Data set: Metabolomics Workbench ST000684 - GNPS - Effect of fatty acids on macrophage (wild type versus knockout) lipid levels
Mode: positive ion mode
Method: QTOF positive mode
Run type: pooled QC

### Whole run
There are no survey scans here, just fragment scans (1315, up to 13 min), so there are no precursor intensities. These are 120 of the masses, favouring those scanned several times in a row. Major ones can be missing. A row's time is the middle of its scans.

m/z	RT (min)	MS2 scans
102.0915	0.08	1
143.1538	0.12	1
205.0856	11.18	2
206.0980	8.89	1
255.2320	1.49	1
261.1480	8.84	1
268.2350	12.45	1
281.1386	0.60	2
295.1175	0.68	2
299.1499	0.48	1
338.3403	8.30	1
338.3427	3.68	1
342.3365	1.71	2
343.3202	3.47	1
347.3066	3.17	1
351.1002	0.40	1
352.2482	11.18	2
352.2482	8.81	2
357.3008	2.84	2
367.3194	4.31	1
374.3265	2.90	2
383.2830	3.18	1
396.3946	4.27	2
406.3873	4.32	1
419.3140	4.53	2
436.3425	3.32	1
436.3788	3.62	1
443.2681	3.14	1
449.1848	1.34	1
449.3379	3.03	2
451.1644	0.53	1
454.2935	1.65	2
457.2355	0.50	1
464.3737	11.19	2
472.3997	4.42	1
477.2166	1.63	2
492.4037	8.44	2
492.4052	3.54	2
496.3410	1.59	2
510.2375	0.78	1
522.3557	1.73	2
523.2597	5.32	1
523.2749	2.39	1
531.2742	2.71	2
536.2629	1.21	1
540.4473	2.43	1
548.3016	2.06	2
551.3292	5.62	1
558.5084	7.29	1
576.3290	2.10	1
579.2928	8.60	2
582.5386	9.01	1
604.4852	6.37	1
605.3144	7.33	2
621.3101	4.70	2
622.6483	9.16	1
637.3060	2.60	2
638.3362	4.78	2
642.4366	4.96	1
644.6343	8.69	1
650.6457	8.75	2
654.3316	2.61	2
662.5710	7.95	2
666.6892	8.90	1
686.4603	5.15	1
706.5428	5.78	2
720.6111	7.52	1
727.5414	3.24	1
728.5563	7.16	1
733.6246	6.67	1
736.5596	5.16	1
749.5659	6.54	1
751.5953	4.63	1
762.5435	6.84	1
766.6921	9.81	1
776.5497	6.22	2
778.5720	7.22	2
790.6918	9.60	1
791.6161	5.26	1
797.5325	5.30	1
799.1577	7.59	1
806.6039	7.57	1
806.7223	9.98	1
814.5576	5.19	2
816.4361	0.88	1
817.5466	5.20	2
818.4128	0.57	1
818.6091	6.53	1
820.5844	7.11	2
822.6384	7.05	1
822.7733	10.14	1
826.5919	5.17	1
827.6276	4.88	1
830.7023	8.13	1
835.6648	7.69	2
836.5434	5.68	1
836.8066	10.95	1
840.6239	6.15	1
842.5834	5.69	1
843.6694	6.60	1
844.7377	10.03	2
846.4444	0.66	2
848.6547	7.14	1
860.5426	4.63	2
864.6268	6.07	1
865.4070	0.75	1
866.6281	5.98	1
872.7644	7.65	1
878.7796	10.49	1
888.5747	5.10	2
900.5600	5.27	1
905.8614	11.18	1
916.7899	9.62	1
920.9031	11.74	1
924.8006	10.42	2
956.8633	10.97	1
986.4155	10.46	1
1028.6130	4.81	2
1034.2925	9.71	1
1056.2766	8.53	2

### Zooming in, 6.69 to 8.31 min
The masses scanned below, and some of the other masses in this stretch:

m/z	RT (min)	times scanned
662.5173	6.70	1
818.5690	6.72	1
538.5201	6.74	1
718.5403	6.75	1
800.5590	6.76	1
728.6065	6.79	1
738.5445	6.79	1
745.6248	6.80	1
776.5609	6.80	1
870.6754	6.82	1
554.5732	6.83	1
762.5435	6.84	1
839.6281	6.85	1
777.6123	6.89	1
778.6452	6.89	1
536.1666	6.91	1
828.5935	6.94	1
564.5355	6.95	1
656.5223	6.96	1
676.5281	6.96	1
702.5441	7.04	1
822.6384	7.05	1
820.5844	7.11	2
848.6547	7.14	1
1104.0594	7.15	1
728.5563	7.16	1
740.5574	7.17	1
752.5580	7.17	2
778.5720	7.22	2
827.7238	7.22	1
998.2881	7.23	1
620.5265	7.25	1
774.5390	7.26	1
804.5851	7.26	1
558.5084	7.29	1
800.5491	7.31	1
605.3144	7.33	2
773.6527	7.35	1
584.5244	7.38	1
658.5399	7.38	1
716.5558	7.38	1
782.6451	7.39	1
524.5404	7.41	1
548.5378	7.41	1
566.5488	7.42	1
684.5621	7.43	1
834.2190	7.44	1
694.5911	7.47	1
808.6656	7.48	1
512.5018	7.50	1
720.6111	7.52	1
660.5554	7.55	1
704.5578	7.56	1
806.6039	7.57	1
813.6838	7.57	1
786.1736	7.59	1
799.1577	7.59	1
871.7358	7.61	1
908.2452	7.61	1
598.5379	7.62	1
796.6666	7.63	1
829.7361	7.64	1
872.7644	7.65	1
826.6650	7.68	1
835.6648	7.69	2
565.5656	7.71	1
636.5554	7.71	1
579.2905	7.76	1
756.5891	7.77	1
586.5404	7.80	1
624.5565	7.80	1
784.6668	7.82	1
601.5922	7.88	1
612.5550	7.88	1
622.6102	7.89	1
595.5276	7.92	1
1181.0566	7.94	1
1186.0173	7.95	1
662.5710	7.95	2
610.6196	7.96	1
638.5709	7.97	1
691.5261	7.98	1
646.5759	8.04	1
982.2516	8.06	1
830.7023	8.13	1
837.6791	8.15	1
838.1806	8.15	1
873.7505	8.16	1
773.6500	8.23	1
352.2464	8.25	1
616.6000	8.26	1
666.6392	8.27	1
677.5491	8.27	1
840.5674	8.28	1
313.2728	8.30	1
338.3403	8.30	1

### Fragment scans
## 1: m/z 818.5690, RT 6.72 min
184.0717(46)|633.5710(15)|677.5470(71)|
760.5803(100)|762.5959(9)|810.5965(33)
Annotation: Tentative composition C47H81NO8P+. Estimated probability 0.82. Class: Glycerophospholipids.
Peaks:
184.0717 C5H15NO4P+

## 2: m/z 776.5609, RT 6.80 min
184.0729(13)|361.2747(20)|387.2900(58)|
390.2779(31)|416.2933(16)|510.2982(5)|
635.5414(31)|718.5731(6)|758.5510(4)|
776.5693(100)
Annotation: Level 4: C45H79NO7P+.
Peaks:
184.0729 C5H15NO4P+
361.2747 C23H37O3+
387.2900 C25H39O3+
510.2982 C27H45NO6P+
635.5414 C43H71O3+ (loss of C2H8NO4P)
758.5510 C45H77NO6P+ (loss of H2O)

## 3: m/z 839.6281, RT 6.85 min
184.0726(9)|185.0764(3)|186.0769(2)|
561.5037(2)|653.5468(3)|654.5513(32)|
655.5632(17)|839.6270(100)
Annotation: Ion C47H88N2O8P+, likely [M+NH4]+ of C47H84NO8P; structure open. Estimated probability 0.79. Class: Glycerophospholipids.
Chance of each structure for C47H84NO8P [M+NH4]+:
CCC=CCC=CCC=CCC=CCCCCCCC(=O)OCC(COP(=O)(O)OCCN(C)C)OC(=O)CCCCCCCCCC=CCCCCCCCC: 4%
CCC=CCC=CCC=CCC=CCCCCC(=O)OC(COC(=O)CCCCCCCCCCCC=CCCCCCCCC)COP(=O)(O)OCCN(C)C: 4%
CCC=CCC=CCC=CCC=CCCCCC(=O)OCC(COP(=O)(O)OCCN(C)C)OC(=O)CCCCCCCCCCCC=CCCCCCCCC: 3%
something else: 89%
Peaks:
184.0726 C5H15NO4P+
839.6270 C47H88N2O8P+ precursor

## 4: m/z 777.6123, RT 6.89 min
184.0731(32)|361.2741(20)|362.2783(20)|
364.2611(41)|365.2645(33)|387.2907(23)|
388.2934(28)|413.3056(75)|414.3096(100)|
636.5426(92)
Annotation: A weak lead: PC O-34:2;O, C42H82NO8P, [M+NH4]+. Estimated probability 0.66.
Peaks:
184.0731 C5H15NO4P+

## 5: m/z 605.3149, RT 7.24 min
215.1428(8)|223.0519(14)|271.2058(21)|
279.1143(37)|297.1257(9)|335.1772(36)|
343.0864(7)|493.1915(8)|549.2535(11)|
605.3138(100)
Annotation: Level 3: C33H50O6P2 | [M+H]+ | Bis (2,4-di-tert-butylphenyl) pentaerythritol diphosphite or isomer | CC(C)(C)c1ccc(OP2OCC3(CO2)COP(Oc2ccc(C(C)(C)C)cc2C(C)(C)C)OC3)c(C(C)(C)C)c1.
Peaks:
215.1428 C15H19O+
223.0519 C11H12O3P+
271.2058 C19H27O+
605.3138 C33H51O6P2+ precursor

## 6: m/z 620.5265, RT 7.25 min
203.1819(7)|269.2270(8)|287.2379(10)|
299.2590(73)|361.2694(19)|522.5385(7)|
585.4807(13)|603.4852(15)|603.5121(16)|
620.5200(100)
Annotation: Tentative composition C38H70NO5+.
Peaks:
269.2270 C20H29+
287.2379 C20H31O+
299.2590 C18H35O3+
620.5200 C38H70NO5+ precursor

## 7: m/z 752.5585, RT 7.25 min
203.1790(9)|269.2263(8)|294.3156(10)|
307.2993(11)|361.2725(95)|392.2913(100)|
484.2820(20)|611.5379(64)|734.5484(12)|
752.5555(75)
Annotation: Lipid PE O-38:5 (C43H78NO7P, [M+H]+); chains and positions are not fixed. Estimated probability 0.98.
Peaks:
203.1790 C15H23+
269.2263 C20H29+
294.3156 C20H40N+
307.2993 C21H39O+
361.2725 C23H37O3+
484.2820 C25H43NO6P+
611.5379 C41H71O3+ (loss of C2H8NO4P)
734.5484 C43H77NO6P+ (loss of H2O)
752.5555 C43H79NO7P+ precursor

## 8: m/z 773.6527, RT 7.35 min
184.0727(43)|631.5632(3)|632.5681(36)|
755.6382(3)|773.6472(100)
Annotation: Fragments are those of a sphingomyelin. Mass fits SM 39:1;O2, C44H89N2O6P, as [M+H]+.
Peaks:
184.0727 C5H15NO4P+
755.6382 C44H88N2O5P+ (loss of H2O)
773.6472 C44H90N2O6P+ precursor

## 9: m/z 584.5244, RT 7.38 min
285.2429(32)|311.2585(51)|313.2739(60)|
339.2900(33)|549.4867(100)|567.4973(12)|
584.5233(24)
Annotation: Level 3: DG 32:1 | C35H66O5 | [M+NH4]+.
Peaks:
285.2429 C17H33O3+
311.2585 C19H35O3+
313.2739 C19H37O3+
339.2900 C21H39O3+
549.4867 C35H65O4+ (loss of H2O + NH3)
567.4973 C35H67O5+ (loss of NH3)
584.5233 C35H70NO5+ precursor

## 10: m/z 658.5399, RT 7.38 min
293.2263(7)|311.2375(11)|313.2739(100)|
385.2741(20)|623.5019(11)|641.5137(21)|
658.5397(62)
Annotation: diacylglycerol; DG 16:0_22:6; C41H68O5; [M+NH4]+.
Peaks:
293.2263 C22H29+
311.2375 C22H31O+
313.2739 C19H37O3+
385.2741 C25H37O3+
623.5019 C41H67O4+ (loss of H2O + NH3)
641.5137 C41H69O5+ (loss of NH3)
658.5397 C41H72NO5+ precursor

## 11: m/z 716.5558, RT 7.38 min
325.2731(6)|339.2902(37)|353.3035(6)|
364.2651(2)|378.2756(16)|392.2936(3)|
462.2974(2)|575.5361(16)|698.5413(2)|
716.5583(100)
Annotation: Ion C40H79NO7P+, likely [M+H]+ of C40H78NO7P; structure open. Estimated probability 0.99. Class: Glycerophospholipids.
Peaks:
325.2731 C20H37O3+
339.2902 C21H39O3+
353.3035 C22H41O3+
364.2651 C25H34NO+
378.2756 C19H41NO4P+
462.2974 C23H45NO6P+
575.5361 C38H71O3+ (loss of C2H8NO4P)
716.5583 C40H79NO7P+ precursor

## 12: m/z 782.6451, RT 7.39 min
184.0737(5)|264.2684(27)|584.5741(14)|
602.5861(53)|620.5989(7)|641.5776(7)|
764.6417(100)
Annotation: Ion C46H88NO8+, likely [M+H]+ of C46H87NO8; structure open. Estimated probability 0.96. Class: Sphingolipids.
Peaks:
264.2684 C18H34N+
584.5741 C40H74NO+ (loss of C6H14O7)
602.5861 C40H76NO2+ (loss of C6H12O6)
620.5989 C40H78NO3+ (loss of C6H10O5)
764.6417 C46H86NO7+ (loss of H2O)

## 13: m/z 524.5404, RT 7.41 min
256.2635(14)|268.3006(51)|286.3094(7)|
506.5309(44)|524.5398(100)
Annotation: Ion C34H70NO2+, likely [M+H]+ of C34H69NO2; structure open. Estimated probability 0.99.
Peaks:
256.2635 C16H34NO+
268.3006 C18H38N+
286.3094 C18H40NO+
506.5309 C34H68NO+ (loss of H2O)
524.5398 C34H70NO2+ precursor

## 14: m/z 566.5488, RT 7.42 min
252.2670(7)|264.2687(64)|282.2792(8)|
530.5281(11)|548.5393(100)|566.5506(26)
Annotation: Lipid: Cer 18:1;O2/18:0 (C36H71NO3, [M+H]+).
Peaks:
252.2670 C17H34N+
264.2687 C18H34N+
282.2792 C18H36NO+
530.5281 C36H68NO+ (loss of 2 H2O)
548.5393 C36H70NO2+ (loss of H2O)
566.5506 C36H72NO3+ precursor

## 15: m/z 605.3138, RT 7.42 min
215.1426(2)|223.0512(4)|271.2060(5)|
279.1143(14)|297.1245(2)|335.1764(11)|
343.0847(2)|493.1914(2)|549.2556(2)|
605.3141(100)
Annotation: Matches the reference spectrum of Bis (2,4-di-tert-butylphenyl) pentaerythritol diphosphite. Formula C33H50O6P2, ion [M+H]+, structure CC(C)(C)c1ccc(OP2OCC3(CO2)COP(Oc2ccc(C(C)(C)C)cc2C(C)(C)C)OC3)c(C(C)(C)C)c1.
Peaks:
215.1426 C15H19O+
271.2060 C19H27O+
605.3141 C33H51O6P2+ precursor

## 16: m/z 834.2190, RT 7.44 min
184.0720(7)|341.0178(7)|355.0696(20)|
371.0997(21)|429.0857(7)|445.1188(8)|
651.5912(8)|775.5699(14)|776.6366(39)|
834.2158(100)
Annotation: Reads as siloxane background ion. A better scan would help confirm this. Estimated probability 0.93.

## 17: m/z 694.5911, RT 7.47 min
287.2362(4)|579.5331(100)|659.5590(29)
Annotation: Tentative composition C42H80NO6+.
Peaks:
287.2362 C20H31O+
579.5331 C37H71O4+ (loss of C5H9NO2)
659.5590 C42H75O5+ (loss of H2O + NH3)

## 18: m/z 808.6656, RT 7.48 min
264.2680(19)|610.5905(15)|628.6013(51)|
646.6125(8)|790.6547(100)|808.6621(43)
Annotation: Ion C48H90NO8+, likely [M+H]+ of C48H89NO8; structure open. Estimated probability 0.99. Class: Sphingolipids.
Peaks:
264.2680 C18H34N+
610.5905 C42H76NO+ (loss of C6H14O7)
628.6013 C42H78NO2+ (loss of C6H12O6)
646.6125 C42H80NO3+ (loss of C6H10O5)
790.6547 C48H88NO7+ (loss of H2O)
808.6621 C48H90NO8+ precursor

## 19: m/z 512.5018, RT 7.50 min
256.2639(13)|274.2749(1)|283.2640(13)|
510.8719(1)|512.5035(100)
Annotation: Ion formula C32H66NO3+; adduct and structure open. Estimated probability 0.98.
Peaks:
256.2639 C16H34NO+
274.2749 C16H36NO2+
283.2640 C18H35O2+
512.5035 C32H66NO3+ precursor

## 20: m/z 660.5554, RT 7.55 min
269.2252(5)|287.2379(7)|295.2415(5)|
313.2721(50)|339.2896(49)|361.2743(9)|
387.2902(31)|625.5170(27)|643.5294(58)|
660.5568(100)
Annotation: Fragments are those of a diacylglycerol. Mass fits DG 38:5, C41H70O5, as [M+NH4]+.
Peaks:
269.2252 C20H29+
287.2379 C20H31O+
295.2415 C22H31+
313.2721 C19H37O3+
339.2896 C21H39O3+
361.2743 C23H37O3+
387.2902 C25H39O3+
625.5170 C41H69O4+ (loss of H2O + NH3)
643.5294 C41H71O5+ (loss of NH3)
660.5568 C41H74NO5+ precursor

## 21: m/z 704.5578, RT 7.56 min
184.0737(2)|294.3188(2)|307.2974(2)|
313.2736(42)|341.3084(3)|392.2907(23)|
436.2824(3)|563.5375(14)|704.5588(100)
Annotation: Ion C39H79NO7P+, likely [M+H]+ of C39H78NO7P; structure open. Estimated probability 1.00. Class: Glycerophospholipids.
Peaks:
184.0737 C5H15NO4P+
307.2974 C21H39O+
313.2736 C19H37O3+
392.2907 C20H43NO4P+
436.2824 C21H43NO6P+
563.5375 C37H71O3+ (loss of C2H8NO4P)
704.5588 C39H79NO7P+ precursor

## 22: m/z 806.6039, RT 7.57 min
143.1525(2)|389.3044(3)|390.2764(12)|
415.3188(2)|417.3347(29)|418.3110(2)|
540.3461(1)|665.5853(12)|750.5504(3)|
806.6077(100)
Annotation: Ion C47H85NO7P+, likely [M+H]+ of C47H84NO7P; structure open. Estimated probability 0.97. Class: Glycerophospholipids.
Peaks:
389.3044 C25H41O3+
415.3188 C27H43O3+
417.3347 C27H45O3+
540.3461 C29H51NO6P+
806.6077 C47H85NO7P+ precursor

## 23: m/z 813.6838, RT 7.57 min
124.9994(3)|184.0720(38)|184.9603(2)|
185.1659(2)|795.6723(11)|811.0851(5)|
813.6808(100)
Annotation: SM 42:2;O2, C47H93N2O6P, [M+H]+; sphingomyelin by its class-specific fragments.
Peaks:
184.0720 C5H15NO4P+
185.1659 C10H21N2O+
795.6723 C47H92N2O5P+ (loss of H2O)
813.6808 C47H94N2O6P+ precursor

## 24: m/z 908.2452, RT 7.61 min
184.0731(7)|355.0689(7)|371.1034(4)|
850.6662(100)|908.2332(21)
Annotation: Reads as siloxane background ion. A better scan would help confirm this. Estimated probability 0.92.

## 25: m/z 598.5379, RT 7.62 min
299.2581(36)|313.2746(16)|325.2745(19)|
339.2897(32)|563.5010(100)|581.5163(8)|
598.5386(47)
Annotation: Fragments are those of a diacylglycerol. Mass fits DG 33:1, C36H68O5, as [M+NH4]+.
Peaks:
299.2581 C18H35O3+
313.2746 C19H37O3+
325.2745 C20H37O3+
339.2897 C21H39O3+
563.5010 C36H67O4+ (loss of H2O + NH3)
581.5163 C36H69O5+ (loss of NH3)
598.5386 C36H72NO5+ precursor

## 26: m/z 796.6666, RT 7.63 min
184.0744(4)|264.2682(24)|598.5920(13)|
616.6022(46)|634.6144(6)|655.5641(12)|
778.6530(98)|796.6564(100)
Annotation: Ion C47H90NO8+, likely [M+H]+ of C47H89NO8; structure open. Estimated probability 1.00. Class: Sphingolipids.
Peaks:
264.2682 C18H34N+
598.5920 C41H76NO+ (loss of C6H14O7)
616.6022 C41H78NO2+ (loss of C6H12O6)
634.6144 C41H80NO3+ (loss of C6H10O5)
778.6530 C47H88NO7+ (loss of H2O)

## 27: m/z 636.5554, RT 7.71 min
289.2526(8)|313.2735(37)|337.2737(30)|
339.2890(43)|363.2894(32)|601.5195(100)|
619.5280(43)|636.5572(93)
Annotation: diacylglycerol; DG 36:3; C39H70O5; [M+NH4]+.
Peaks:
289.2526 C20H33O+
313.2735 C19H37O3+
337.2737 C21H37O3+
339.2890 C21H39O3+
363.2894 C23H39O3+
601.5195 C39H69O4+ (loss of H2O + NH3)
619.5280 C39H71O5+ (loss of NH3)
636.5572 C39H74NO5+ precursor

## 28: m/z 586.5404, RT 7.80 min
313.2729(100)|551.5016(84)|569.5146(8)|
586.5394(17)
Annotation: diacylglycerol; DG 16:0_16:0; C35H68O5; [M+NH4]+.
Peaks:
313.2729 C19H37O3+
551.5016 C35H67O4+ (loss of H2O + NH3)
569.5146 C35H69O5+ (loss of NH3)
586.5394 C35H72NO5+ precursor

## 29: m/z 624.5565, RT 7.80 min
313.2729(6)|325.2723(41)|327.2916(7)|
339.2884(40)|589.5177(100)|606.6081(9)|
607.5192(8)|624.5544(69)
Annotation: Level 3: DG 17:1_18:1 | C38H70O5 | [M+NH4]+.
Peaks:
313.2729 C19H37O3+
325.2723 C20H37O3+
339.2884 C21H39O3+
589.5177 C38H69O4+ (loss of H2O + NH3)
624.5544 C38H74NO5+ precursor

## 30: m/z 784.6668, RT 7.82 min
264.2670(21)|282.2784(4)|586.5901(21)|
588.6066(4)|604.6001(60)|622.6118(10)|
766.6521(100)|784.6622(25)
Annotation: Ion C46H90NO8+, likely [M+H]+ of C46H89NO8; structure open. Estimated probability 1.00. Class: Sphingolipids.
Peaks:
264.2670 C18H34N+
282.2784 C18H36NO+
586.5901 C40H76NO+ (loss of C6H14O7)
588.6066 C40H78NO+ (loss of C6H12O7)
604.6001 C40H78NO2+ (loss of C6H12O6)
622.6118 C40H80NO3+ (loss of C6H10O5)
766.6521 C46H88NO7+ (loss of H2O)
784.6622 C46H90NO8+ precursor

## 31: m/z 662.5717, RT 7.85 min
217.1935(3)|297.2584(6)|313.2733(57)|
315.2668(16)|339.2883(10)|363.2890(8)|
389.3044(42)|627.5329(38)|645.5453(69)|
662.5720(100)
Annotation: DG 16:0_22:4, C41H72O5, [M+NH4]+; diacylglycerol by its class-specific fragments.
Peaks:
217.1935 C16H25+
297.2584 C22H33+
313.2733 C19H37O3+
315.2668 C22H35O+
339.2883 C21H39O3+
363.2890 C23H39O3+
389.3044 C25H41O3+
627.5329 C41H71O4+ (loss of H2O + NH3)
645.5453 C41H73O5+ (loss of NH3)
662.5720 C41H76NO5+ precursor

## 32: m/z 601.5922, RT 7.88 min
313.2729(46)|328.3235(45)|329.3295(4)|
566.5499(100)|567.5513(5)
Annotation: Formula candidates: C36H77N2O4+, score 0.39.

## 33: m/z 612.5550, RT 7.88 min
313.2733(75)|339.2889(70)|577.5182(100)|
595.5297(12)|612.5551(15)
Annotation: DG 16:0_18:1, C37H70O5, [M+NH4]+; diacylglycerol by its class-specific fragments.
Peaks:
313.2733 C19H37O3+
339.2889 C21H39O3+
577.5182 C37H69O4+ (loss of H2O + NH3)
595.5297 C37H71O5+ (loss of NH3)
612.5551 C37H74NO5+ precursor

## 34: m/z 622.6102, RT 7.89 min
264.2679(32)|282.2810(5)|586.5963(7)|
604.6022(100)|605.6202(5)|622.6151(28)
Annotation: [M+H]+ of Cer 18:1;O2/22:0, C40H79NO3 (rule-based lipid annotation). Double-bond positions are not determined.
Peaks:
264.2679 C18H34N+
282.2810 C18H36NO+
586.5963 C40H76NO+ (loss of 2 H2O)
604.6022 C40H78NO2+ (loss of H2O)
622.6151 C40H80NO3+ precursor

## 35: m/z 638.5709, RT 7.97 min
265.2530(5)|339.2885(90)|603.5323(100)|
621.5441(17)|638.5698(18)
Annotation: Level 3: DG 18:1_18:1 | C39H72O5 | [M+NH4]+.
Peaks:
265.2530 C18H33O+
339.2885 C21H39O3+
603.5323 C39H71O4+ (loss of H2O + NH3)
621.5441 C39H73O5+ (loss of NH3)
638.5698 C39H76NO5+ precursor

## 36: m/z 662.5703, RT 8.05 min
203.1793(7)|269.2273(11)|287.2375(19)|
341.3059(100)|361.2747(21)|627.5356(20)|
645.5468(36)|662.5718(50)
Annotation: The fragments point to diacylglycerol: DG 18:0_20:4, C41H72O5, [M+NH4]+.
Peaks:
203.1793 C15H23+
269.2273 C20H29+
287.2375 C20H31O+
341.3059 C21H41O3+
361.2747 C23H37O3+
627.5356 C41H71O4+ (loss of H2O + NH3)
645.5468 C41H73O5+ (loss of NH3)
662.5718 C41H76NO5+ precursor

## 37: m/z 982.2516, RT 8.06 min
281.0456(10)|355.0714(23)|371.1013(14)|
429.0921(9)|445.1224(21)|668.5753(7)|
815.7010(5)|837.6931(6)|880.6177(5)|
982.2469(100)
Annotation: Reads as siloxane background ion. Estimated probability 0.95.

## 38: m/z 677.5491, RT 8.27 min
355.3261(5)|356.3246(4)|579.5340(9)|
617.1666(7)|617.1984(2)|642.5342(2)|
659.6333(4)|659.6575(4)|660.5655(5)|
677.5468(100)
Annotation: Ion formula C43H74NaO4+; adduct and structure open. Another ion of the same compound would help confirm this.

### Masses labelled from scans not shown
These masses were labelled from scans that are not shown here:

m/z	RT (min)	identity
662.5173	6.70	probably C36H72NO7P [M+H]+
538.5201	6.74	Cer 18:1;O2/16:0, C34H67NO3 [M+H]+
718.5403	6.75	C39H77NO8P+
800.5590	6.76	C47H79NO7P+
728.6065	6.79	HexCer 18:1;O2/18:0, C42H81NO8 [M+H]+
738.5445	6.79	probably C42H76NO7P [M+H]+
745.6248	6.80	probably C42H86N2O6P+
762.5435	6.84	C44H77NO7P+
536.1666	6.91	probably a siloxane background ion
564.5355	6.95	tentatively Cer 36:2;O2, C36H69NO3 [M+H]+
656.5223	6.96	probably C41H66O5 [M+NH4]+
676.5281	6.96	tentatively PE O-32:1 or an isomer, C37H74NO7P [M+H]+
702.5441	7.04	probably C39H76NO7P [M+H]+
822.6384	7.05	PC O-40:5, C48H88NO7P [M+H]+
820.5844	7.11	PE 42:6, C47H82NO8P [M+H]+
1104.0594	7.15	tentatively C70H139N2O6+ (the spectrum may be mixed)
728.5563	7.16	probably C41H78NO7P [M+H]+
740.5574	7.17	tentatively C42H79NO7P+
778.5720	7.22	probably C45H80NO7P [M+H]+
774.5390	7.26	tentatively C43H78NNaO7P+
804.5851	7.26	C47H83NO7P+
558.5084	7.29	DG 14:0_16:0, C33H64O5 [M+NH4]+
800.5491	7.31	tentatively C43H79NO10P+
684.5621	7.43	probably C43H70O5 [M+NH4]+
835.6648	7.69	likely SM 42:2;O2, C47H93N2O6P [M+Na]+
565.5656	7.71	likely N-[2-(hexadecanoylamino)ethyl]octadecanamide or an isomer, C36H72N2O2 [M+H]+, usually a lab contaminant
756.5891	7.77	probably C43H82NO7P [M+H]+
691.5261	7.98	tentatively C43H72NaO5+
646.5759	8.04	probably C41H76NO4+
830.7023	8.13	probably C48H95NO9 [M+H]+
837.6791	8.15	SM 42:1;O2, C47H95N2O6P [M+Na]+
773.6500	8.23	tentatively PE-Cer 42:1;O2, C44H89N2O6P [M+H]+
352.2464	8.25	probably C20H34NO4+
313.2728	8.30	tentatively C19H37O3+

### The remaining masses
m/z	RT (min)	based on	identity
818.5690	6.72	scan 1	tentatively C47H81NO8P+
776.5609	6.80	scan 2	C45H79NO7P+
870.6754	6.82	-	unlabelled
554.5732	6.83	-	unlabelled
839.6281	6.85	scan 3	probably C47H84NO8P [M+NH4]+
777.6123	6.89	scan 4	tentatively PC O-34:2;O, C42H82NO8P [M+NH4]+
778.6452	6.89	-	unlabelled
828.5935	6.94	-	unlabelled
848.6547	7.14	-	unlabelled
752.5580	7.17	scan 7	PE O-38:5, C43H78NO7P [M+H]+
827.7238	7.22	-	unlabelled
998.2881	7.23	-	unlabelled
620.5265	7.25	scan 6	tentatively C38H70NO5+
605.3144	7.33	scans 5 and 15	putatively Bis (2,4-di-tert-butylphenyl) pentaerythritol diphosphite, C33H50O6P2 [M+H]+, usually a lab contaminant
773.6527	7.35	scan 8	SM 39:1;O2, C44H89N2O6P [M+H]+
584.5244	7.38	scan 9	DG 32:1, C35H66O5 [M+NH4]+
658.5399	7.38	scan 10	DG 16:0_22:6, C41H68O5 [M+NH4]+
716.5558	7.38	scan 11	probably C40H78NO7P [M+H]+
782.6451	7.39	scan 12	probably C46H87NO8 [M+H]+
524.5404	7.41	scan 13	probably C34H69NO2 [M+H]+
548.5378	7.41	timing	probably [M+H-H2O]+ of the molecule that gives 566.5488 (Cer 18:1;O2/18:0)
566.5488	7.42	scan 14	Cer 18:1;O2/18:0, C36H71NO3 [M+H]+
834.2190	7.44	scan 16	probably a siloxane background ion
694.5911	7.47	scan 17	tentatively C42H80NO6+
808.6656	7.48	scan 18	probably C48H89NO8 [M+H]+
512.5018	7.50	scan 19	C32H66NO3+
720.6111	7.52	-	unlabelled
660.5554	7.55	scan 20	DG 38:5, C41H70O5 [M+NH4]+
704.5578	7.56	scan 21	probably C39H78NO7P [M+H]+
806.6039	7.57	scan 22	probably C47H84NO7P [M+H]+
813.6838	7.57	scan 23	SM 42:2;O2, C47H93N2O6P [M+H]+
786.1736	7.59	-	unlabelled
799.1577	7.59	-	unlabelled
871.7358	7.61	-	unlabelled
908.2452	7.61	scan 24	probably a siloxane background ion
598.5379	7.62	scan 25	DG 33:1, C36H68O5 [M+NH4]+
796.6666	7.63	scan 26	probably C47H89NO8 [M+H]+
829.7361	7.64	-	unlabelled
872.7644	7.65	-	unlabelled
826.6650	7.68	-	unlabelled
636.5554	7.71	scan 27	DG 36:3, C39H70O5 [M+NH4]+
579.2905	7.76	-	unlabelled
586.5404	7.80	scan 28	DG 16:0_16:0, C35H68O5 [M+NH4]+
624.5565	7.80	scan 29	DG 17:1_18:1, C38H70O5 [M+NH4]+
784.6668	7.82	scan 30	probably C46H89NO8 [M+H]+
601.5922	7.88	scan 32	unlabelled
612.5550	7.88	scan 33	DG 16:0_18:1, C37H70O5 [M+NH4]+
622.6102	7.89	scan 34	Cer 18:1;O2/22:0, C40H79NO3 [M+H]+
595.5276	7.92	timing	probably [M+H]+ of the molecule that gives 612.5550 (DG 16:0_18:1)
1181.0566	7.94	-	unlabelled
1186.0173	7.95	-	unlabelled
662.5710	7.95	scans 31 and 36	DG 16:0_22:4, C41H72O5 [M+NH4]+
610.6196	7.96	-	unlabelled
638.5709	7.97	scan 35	DG 18:1_18:1, C39H72O5 [M+NH4]+
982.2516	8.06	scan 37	probably a siloxane background ion
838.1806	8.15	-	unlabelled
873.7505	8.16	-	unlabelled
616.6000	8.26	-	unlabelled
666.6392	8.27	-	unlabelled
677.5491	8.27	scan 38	probably C43H74NaO4+
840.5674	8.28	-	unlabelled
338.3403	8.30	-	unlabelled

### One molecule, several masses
- At 7.42 min, 2 masses probably come from one molecule, Cer 18:1;O2/18:0 (C36H71NO3): 566.5488 [M+H]+ and 548.5378 [M+H-H2O]+.
- At 7.88 min, 2 masses probably come from one molecule, DG 16:0_18:1 (C37H70O5): 612.5550 [M+NH4]+ and 595.5276 [M+H]+.